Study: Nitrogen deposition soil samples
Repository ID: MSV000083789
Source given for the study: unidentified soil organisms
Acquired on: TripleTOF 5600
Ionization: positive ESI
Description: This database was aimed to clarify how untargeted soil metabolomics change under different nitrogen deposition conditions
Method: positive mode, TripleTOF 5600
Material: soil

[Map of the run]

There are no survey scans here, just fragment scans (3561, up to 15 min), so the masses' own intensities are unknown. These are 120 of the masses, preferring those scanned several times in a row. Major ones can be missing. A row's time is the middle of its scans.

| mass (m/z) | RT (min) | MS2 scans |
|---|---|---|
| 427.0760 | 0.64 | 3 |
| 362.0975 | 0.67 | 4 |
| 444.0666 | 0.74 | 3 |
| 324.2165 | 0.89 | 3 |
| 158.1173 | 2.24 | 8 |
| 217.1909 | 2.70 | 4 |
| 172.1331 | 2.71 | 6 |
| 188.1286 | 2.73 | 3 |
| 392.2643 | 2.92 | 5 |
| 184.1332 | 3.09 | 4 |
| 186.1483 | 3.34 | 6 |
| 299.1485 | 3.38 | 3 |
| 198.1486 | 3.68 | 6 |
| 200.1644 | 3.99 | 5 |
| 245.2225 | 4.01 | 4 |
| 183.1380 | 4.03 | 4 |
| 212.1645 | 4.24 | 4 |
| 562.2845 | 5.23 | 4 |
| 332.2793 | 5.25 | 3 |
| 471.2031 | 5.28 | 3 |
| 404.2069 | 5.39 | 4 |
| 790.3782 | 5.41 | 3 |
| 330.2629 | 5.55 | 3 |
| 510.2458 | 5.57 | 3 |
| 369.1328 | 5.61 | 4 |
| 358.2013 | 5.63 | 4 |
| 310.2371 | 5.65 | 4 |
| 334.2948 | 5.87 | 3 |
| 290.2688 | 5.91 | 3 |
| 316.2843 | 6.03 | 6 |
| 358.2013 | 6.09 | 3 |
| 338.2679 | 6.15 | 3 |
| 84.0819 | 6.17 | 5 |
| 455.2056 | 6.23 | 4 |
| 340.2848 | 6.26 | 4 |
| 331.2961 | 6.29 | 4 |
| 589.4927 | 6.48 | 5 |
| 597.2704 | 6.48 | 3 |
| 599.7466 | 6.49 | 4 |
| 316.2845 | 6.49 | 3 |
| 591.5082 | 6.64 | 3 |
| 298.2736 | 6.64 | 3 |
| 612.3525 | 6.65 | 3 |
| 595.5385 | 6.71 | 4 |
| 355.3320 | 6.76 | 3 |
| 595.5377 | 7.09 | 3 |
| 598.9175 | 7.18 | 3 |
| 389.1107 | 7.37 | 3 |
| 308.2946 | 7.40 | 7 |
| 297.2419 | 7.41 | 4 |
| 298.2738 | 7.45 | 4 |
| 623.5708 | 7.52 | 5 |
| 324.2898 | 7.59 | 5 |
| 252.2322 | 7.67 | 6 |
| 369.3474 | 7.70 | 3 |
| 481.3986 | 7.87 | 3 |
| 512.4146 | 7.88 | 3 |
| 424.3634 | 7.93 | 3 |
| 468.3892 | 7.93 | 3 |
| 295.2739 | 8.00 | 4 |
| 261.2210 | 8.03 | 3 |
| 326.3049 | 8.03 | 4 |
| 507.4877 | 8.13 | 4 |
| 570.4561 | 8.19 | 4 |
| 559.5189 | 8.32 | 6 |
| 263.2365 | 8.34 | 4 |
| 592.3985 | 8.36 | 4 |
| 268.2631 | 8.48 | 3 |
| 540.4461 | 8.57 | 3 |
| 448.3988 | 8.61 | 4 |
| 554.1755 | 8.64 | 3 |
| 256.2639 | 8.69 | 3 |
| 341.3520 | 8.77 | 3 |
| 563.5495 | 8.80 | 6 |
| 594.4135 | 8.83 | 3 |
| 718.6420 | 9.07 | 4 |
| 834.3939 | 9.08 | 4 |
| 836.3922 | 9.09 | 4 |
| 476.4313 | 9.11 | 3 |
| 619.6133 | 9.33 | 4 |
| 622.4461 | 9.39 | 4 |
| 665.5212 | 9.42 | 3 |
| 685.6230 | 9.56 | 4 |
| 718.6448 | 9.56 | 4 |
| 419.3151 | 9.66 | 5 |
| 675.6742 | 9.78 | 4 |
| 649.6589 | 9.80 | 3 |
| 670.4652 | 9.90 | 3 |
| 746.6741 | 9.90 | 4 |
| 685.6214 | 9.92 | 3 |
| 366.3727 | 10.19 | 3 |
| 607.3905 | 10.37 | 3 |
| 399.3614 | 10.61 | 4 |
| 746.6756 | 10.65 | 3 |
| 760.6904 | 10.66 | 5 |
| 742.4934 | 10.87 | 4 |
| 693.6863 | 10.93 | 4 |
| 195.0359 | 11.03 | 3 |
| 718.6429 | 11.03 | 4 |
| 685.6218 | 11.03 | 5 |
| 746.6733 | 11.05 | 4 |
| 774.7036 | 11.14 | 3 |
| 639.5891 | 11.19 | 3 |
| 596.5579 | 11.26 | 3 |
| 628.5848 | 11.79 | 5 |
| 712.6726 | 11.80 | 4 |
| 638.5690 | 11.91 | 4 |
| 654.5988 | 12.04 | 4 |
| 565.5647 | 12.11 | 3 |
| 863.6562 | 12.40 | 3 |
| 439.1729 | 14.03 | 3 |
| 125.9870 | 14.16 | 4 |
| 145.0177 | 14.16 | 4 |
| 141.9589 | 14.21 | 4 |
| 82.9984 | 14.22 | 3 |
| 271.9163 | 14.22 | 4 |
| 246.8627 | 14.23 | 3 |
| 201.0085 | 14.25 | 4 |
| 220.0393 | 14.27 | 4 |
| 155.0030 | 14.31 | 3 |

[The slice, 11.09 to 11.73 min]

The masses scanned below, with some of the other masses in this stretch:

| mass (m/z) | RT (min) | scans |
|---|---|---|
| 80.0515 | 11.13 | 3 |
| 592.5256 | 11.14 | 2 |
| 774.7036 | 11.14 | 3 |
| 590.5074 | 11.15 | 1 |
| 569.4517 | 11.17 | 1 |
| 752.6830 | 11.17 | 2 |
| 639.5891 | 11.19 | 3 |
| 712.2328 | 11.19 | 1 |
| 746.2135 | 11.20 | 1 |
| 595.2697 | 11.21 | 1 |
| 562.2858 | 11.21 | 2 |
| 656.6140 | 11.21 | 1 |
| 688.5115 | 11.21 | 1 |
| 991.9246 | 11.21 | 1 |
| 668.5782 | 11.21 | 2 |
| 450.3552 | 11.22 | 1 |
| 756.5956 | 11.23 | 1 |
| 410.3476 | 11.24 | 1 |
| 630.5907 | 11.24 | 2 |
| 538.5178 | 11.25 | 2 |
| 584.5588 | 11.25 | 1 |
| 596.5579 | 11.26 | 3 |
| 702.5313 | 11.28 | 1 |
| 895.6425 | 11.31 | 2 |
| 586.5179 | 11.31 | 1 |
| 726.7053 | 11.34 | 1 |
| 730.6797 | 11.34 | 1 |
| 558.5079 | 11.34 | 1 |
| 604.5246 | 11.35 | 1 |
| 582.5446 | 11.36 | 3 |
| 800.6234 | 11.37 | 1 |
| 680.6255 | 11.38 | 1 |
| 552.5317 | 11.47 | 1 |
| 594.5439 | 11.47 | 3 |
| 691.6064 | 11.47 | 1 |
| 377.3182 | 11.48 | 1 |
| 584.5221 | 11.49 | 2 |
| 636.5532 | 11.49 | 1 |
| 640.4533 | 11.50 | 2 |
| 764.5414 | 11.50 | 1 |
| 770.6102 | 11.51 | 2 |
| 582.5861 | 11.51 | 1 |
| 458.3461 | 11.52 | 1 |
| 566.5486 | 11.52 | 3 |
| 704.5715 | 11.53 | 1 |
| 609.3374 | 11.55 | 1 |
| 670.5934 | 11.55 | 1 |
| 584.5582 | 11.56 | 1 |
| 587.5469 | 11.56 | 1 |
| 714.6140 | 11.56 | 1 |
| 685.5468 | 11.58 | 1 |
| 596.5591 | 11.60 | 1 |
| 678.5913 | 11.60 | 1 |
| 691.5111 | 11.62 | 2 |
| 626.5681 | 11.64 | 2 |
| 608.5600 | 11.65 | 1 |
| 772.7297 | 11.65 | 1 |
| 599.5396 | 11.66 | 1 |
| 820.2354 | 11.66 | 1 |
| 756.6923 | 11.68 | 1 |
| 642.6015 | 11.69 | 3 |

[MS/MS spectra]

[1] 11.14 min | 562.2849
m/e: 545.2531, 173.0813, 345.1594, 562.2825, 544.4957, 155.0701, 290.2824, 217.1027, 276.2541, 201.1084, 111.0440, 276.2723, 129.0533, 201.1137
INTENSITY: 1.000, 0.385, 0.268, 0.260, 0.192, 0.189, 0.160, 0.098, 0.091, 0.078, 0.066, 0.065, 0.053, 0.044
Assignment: Best ion formula, uncertain: C26H44NO12+.

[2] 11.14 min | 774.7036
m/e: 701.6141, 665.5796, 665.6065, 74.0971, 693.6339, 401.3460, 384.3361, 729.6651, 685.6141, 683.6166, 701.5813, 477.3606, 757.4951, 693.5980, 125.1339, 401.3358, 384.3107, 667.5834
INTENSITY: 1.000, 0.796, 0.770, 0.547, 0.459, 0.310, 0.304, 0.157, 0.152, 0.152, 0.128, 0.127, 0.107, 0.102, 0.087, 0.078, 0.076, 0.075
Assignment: Low-mass fragments fit 125.1339 C9H17+, 74.0971 C4H12N+.

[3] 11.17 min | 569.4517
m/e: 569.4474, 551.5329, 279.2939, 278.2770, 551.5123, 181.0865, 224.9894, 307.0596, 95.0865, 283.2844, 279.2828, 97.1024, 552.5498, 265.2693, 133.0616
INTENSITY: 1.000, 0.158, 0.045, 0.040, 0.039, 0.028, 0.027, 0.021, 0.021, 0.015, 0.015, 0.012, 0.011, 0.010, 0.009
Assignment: Low-mass fragments fit 97.1024 C7H13+, 95.0865 C7H11+.

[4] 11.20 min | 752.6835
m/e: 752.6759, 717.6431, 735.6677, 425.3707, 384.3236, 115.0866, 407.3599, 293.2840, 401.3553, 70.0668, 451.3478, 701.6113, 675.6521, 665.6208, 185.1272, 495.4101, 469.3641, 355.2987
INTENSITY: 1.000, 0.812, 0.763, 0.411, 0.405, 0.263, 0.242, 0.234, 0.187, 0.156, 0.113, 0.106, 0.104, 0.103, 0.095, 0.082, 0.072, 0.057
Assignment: Mass differences fit H2O + NH3 to 717.6431. Low-mass fragments fit 115.0866 C5H11N2O+, 70.0668 C4H8N+.

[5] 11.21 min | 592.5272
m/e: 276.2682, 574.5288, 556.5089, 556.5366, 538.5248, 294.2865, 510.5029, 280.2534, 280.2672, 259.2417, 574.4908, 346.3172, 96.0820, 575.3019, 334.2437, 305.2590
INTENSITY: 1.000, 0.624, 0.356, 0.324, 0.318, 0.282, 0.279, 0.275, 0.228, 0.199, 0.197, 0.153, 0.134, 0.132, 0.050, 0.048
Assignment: Tentatively the lipid Cer 37:3;O3 (C37H69NO4, [M+H]+).
Peak assignments:
556.5089 C37H66NO2+ (loss of 2 H2O)
538.5248 C34H68NO3+ (loss of C3H2O)
510.5029 C36H64N+
276.2682 C19H34N+
259.2417 C19H31+
96.0820 C6H10N+

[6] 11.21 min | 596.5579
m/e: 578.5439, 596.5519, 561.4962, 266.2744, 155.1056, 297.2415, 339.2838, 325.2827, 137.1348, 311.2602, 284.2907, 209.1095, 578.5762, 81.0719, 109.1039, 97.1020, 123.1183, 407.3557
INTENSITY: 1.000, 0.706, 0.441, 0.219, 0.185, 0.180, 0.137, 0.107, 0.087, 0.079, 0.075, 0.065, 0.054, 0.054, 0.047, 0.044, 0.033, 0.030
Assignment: Mass differences fit H2O to 578.5439.

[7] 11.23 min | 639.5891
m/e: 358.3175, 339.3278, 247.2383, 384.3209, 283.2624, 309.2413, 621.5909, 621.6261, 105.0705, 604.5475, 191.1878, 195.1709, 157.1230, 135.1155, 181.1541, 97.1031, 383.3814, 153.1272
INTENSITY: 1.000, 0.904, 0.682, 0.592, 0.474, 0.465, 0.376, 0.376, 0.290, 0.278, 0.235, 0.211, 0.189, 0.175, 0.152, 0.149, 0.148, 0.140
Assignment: Best ion formula, uncertain: C40H79O5+. This scan alone may not settle the call.

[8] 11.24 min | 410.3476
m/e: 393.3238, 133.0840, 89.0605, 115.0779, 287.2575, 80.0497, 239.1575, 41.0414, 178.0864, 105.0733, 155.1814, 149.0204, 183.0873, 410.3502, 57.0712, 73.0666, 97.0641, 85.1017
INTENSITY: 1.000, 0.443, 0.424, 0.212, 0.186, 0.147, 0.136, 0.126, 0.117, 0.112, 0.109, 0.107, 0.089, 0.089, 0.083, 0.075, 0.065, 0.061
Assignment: Mass differences fit NH3 to 393.3238. Low-mass fragments fit 89.0605 C4H9O2+, 85.1017 C6H13+, 80.0497 C5H6N+, 57.0712 C4H9+.

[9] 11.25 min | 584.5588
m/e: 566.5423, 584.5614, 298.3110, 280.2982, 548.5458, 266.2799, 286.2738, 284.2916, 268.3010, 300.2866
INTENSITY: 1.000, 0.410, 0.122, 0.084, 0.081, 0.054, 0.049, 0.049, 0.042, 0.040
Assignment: Best ion formula, uncertain: C36H74NO4+. Another ion of the same compound would help confirm this.

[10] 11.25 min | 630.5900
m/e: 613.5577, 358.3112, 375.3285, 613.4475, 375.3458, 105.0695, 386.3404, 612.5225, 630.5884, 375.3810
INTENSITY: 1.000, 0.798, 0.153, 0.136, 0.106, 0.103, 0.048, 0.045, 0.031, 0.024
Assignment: Best ion formula, uncertain: C40H76N3O2+. This scan alone may not settle the call.
Peak assignments:
630.5884 C40H76N3O2+ precursor
386.3404 C26H44NO+
375.3285 C25H43O2+
358.3112 C24H40NO+
105.0695 C8H9+

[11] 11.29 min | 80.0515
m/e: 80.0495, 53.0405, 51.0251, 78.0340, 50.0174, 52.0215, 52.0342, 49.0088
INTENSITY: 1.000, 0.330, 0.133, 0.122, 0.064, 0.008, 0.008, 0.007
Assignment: The ion is C5H6N+.

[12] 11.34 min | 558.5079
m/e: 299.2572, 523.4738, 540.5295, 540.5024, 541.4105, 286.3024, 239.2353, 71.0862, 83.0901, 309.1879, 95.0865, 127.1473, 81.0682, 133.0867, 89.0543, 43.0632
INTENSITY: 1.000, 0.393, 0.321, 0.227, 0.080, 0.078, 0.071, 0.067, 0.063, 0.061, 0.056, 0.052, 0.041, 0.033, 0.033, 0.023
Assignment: The ion is C33H68NO5+. Likely class: Glycerolipids.
Peak assignments:
540.5024 C33H66NO4+ (loss of H2O)
523.4738 C33H63O4+ (loss of H2O + NH3)
299.2572 C18H35O3+
239.2353 C16H31O+
127.1473 C9H19+
95.0865 C7H11+
81.0682 C6H9+
71.0862 C5H11+

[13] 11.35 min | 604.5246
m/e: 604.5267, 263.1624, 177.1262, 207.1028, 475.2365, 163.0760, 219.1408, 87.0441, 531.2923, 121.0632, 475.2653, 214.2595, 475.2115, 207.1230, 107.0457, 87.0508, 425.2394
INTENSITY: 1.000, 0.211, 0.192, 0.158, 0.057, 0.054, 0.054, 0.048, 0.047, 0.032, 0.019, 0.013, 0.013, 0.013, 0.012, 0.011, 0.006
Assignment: Likely the lipid Cer 36:1;O3 (C36H71NO4, [M+Na]+). Another ion of the same compound would help confirm this.
Peak assignments:
604.5267 C36H71NNaO4+ precursor
163.0760 C10H11O2+
107.0457 C5H8NaO+
87.0441 C4H7O2+

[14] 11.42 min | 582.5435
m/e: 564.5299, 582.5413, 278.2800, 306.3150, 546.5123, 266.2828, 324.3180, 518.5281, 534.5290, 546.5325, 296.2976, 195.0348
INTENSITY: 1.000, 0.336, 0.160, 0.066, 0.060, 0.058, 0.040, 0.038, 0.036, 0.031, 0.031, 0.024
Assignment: Elutes with scan 13, and together they fit one molecule, C36H71NO4, as [M+Na]+ there and [M+H]+ here. So this ion is probably C36H72NO4+.
Peak assignments:
582.5413 C36H72NO4+ precursor
564.5299 C36H70NO3+ (loss of H2O)
306.3150 C21H40N+
266.2828 C18H36N+

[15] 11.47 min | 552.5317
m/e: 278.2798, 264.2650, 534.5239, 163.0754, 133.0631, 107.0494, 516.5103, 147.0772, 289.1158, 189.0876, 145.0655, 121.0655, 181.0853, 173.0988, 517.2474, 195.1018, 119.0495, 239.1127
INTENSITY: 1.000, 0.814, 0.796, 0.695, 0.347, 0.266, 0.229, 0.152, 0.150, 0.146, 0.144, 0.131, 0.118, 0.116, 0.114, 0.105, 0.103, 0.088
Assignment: ceramide; Cer 18:1;O2/17:0; C35H69NO3; [M+H]+.
Peak assignments:
534.5239 C35H68NO2+ (loss of H2O)
516.5103 C35H66NO+ (loss of 2 H2O)
133.0631 C9H9O+
121.0655 C8H9O+
119.0495 C8H7O+
107.0494 C7H7O+

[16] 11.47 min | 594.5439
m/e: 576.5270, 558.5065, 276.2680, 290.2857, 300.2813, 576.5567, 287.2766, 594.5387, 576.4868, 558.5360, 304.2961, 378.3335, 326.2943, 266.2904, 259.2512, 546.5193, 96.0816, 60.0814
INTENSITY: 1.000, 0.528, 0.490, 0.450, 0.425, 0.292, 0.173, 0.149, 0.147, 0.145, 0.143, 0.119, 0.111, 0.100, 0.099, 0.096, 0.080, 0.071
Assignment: Best ion formula, uncertain: C37H72NO4+.
Peak assignments:
594.5387 C37H72NO4+ precursor
546.5193 C36H68NO2+ (loss of CH4O2)
378.3335 C24H44NO2+
290.2857 C20H36N+
276.2680 C19H34N+
96.0816 C6H10N+
60.0814 C3H10N+

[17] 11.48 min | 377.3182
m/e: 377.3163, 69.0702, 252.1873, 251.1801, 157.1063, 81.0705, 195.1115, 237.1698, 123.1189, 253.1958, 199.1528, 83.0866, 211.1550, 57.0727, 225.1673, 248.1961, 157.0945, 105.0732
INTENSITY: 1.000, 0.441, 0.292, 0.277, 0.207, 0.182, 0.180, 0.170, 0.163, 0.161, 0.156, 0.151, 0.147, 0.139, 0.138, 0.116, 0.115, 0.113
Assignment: Best ion formula, uncertain: C28H41+.

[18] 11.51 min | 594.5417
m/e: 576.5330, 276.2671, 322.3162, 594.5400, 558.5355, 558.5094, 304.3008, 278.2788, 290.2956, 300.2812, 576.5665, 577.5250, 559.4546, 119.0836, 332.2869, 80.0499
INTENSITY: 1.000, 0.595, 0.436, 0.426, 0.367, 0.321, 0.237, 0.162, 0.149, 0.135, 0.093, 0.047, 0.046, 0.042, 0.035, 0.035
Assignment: Tentatively the lipid Cer 37:2;O3 (C37H71NO4, [M+H]+). This scan alone may not settle the call.
Peak assignments:
594.5400 C37H72NO4+ precursor
577.5250 C37H69O4+ (loss of NH3)
576.5330 C37H70NO3+ (loss of H2O)
304.3008 C21H38N+
276.2671 C19H34N+

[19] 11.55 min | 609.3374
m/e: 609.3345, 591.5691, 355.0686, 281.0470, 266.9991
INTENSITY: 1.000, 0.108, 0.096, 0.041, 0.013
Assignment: Best ion formula, uncertain: C34H50NaO8+. Another ion of the same compound would help confirm this.

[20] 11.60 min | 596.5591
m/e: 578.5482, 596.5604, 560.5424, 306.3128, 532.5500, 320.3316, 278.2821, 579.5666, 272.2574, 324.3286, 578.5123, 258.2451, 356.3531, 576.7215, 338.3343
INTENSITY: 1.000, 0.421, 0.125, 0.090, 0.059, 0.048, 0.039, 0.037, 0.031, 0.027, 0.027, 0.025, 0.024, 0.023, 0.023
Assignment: [M+H]+ of Cer 37:1;O3, C37H73NO4.
Peak assignments:
596.5604 C37H74NO4+ precursor
578.5482 C37H72NO3+ (loss of H2O)
560.5424 C37H70NO2+ (loss of 2 H2O)
532.5500 C36H70NO+ (loss of CH2O2 + H2O)
320.3316 C22H42N+
306.3128 C21H40N+

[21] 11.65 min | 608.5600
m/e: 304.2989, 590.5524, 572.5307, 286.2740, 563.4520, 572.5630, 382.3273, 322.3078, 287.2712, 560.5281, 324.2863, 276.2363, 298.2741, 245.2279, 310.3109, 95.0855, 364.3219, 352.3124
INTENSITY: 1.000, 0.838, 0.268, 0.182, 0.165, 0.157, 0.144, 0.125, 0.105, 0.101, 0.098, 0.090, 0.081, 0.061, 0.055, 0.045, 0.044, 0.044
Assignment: The ion is C38H74NO4+.
Peak assignments:
590.5524 C38H72NO3+ (loss of H2O)
364.3219 C23H42NO2+
324.2863 C20H38NO2+
322.3078 C21H40NO+
310.3109 C20H40NO+
304.2989 C21H38N+
298.2741 C18H36NO2+
287.2712 C21H35+
286.2740 C17H36NO2+
245.2279 C18H29+
95.0855 C7H11+

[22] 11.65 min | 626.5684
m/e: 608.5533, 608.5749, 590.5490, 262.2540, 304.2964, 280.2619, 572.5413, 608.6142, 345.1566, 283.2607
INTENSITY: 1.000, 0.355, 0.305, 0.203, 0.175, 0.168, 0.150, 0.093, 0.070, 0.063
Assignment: Best ion formula, uncertain: C38H76NO5+. This scan alone may not settle the call.

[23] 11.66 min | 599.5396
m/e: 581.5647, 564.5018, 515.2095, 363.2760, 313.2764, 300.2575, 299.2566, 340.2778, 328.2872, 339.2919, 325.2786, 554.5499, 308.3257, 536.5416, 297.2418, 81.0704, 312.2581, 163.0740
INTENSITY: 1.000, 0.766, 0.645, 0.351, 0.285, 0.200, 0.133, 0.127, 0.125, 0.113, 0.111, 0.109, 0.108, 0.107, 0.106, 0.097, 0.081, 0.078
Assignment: Mass differences fit H2O + NH3 to 564.5018. Low-mass fragments fit 81.0704 C6H9+.

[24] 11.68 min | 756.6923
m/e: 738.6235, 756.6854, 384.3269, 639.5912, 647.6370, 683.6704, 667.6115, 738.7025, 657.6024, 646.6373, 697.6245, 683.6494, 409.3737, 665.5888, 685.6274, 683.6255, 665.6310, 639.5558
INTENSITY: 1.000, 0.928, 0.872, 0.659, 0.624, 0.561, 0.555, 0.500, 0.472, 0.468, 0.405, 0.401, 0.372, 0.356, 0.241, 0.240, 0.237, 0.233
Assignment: Mass differences fit C3H9N to 697.6245, C3H9NO2 to 665.6310.

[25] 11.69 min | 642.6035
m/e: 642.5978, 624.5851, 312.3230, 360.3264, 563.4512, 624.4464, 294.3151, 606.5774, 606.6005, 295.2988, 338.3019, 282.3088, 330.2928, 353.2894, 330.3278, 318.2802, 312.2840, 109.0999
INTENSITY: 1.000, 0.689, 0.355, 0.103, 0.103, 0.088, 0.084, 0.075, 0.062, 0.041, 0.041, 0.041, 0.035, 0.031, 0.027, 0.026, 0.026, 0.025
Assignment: The ion is C39H80NO5+.

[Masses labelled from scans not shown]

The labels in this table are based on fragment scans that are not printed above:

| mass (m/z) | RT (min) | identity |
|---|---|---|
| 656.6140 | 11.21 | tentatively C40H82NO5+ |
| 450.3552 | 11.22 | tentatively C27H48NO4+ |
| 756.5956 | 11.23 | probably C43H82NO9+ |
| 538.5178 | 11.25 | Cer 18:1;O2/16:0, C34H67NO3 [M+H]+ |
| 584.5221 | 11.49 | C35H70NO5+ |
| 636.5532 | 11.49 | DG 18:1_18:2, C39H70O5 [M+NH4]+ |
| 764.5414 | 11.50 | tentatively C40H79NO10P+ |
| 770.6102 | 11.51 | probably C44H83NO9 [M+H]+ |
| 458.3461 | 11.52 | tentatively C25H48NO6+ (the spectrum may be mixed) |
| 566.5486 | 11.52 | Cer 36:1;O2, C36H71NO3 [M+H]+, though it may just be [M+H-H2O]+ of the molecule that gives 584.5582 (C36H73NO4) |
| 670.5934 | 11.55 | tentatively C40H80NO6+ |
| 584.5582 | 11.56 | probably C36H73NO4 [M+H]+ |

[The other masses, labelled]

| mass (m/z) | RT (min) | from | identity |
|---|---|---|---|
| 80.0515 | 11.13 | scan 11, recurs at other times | probably C5H6N+ (perhaps background, or a peak's tail) |
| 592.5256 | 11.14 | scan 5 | tentatively Cer 37:3;O3, C37H69NO4 [M+H]+ |
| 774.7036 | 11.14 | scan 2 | unknown |
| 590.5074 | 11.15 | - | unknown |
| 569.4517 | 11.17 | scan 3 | unknown |
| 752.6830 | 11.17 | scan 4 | unknown |
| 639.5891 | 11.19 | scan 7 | tentatively C40H79O5+ |
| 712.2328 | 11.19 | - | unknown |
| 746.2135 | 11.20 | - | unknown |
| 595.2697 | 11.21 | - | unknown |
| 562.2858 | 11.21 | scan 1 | tentatively C26H44NO12+ |
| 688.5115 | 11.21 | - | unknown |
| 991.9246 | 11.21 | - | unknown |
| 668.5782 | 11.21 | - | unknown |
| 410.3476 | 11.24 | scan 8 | unknown |
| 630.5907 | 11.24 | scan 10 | tentatively C40H76N3O2+ |
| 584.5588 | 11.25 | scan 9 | tentatively C36H74NO4+ |
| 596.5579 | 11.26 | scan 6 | unknown |
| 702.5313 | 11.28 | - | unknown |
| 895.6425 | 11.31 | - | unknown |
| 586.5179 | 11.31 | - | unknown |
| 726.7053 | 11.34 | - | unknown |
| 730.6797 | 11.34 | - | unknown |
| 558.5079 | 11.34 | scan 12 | C33H68NO5+ |
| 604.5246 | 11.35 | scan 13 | likely Cer 36:1;O3, C36H71NO4 [M+Na]+ |
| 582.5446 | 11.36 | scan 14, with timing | probably [M+H]+ of the molecule that gives 604.5246 (likely Cer 36:1;O3) |
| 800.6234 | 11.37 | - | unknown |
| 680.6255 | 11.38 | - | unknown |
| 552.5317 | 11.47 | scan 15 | Cer 18:1;O2/17:0, C35H69NO3 [M+H]+ |
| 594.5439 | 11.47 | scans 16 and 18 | tentatively Cer 37:2;O3, C37H71NO4 [M+H]+ |
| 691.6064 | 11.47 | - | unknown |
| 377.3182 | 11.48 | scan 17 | tentatively C28H41+ |
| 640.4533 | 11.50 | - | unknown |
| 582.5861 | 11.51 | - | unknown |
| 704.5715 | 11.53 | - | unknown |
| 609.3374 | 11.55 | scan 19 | tentatively C34H50NaO8+ |
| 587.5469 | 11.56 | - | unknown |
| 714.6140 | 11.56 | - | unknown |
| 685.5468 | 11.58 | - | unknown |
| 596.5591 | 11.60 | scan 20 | Cer 37:1;O3, C37H73NO4 [M+H]+ |
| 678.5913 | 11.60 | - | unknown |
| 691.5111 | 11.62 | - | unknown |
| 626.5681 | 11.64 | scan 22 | tentatively C38H76NO5+ |
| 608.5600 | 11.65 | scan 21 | C38H74NO4+ |
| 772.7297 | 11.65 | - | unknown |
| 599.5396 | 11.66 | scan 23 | unknown |
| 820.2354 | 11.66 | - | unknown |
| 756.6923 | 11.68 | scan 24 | unknown |
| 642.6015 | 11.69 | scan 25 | probably C39H80NO5+ |

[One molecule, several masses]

- At 11.35 min, 2 masses probably come from one molecule, likely Cer 36:1;O3 (C36H71NO4): 604.5246 [M+Na]+ and 582.5446 [M+H]+.